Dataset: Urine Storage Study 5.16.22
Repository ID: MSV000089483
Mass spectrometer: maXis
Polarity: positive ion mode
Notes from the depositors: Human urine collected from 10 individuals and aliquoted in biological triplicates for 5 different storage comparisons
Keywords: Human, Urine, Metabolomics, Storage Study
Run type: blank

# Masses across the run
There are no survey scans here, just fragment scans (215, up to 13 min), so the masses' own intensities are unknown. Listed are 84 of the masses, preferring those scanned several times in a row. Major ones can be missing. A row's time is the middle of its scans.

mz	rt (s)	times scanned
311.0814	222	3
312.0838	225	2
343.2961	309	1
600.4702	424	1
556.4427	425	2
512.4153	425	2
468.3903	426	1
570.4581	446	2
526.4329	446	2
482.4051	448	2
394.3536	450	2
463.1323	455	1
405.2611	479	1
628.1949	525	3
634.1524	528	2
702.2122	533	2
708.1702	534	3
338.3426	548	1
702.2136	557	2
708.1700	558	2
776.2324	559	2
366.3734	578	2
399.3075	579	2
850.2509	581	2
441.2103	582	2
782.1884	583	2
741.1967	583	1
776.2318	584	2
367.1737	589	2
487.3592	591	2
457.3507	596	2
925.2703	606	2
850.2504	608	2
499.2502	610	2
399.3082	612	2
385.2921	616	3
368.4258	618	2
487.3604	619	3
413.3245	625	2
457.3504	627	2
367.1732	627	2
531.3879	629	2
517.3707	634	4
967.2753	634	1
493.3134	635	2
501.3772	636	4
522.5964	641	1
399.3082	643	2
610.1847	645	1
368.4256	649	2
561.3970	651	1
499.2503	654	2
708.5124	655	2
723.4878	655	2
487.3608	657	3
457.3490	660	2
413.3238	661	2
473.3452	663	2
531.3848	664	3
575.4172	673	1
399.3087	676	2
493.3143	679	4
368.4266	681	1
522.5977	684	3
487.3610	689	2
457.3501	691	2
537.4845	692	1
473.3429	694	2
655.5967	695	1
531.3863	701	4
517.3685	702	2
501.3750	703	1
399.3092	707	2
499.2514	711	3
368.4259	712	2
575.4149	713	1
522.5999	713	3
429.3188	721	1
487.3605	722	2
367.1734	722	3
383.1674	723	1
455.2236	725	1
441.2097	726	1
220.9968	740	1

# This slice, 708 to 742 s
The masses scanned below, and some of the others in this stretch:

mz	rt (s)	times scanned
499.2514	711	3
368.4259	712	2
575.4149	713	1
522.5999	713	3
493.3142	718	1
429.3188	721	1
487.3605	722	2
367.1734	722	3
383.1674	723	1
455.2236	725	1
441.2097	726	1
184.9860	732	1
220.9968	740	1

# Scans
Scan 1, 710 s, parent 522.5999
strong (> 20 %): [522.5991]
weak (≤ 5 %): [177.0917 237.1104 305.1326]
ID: Best ion formula, uncertain: C36H76N+.

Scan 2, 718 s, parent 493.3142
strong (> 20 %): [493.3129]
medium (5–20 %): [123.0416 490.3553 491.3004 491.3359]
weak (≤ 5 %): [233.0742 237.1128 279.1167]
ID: Best ion formula, uncertain: C26H46NaO7+. A better scan would help confirm this.

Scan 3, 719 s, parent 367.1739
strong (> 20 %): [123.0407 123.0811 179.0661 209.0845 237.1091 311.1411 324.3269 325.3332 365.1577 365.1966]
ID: Best ion formula, uncertain: C17H28NaO7+. The call may need more than this one scan.

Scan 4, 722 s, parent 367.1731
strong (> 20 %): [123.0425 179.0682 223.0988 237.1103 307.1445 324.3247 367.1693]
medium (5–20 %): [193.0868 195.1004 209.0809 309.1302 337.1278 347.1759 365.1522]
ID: Best ion formula, uncertain: C17H28NaO7+. The call may need more than this one scan.

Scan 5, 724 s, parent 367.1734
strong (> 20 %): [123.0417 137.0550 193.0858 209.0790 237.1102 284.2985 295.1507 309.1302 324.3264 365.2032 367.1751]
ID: Best ion formula, uncertain: C17H28NaO7+. The call may need more than this one scan.

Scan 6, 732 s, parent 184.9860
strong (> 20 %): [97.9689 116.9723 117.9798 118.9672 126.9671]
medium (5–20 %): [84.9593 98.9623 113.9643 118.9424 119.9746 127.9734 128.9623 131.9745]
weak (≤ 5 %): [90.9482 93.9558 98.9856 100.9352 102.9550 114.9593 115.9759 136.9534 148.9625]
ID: Likely inorganic or metal-containing ion.

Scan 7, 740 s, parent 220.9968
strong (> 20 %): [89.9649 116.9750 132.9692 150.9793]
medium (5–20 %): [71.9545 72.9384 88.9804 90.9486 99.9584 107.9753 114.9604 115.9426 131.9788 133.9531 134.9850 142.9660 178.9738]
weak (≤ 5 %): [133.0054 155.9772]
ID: Likely inorganic or metal-containing ion.

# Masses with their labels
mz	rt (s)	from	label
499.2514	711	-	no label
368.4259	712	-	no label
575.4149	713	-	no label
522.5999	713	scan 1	tentatively C36H76N+
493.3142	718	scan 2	tentatively C26H46NaO7+
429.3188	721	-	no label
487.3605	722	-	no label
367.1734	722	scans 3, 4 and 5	tentatively C17H28NaO7+
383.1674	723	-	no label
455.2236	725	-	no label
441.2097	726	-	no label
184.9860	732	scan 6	probably an inorganic or metal-containing ion
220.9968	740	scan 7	probably an inorganic or metal-containing ion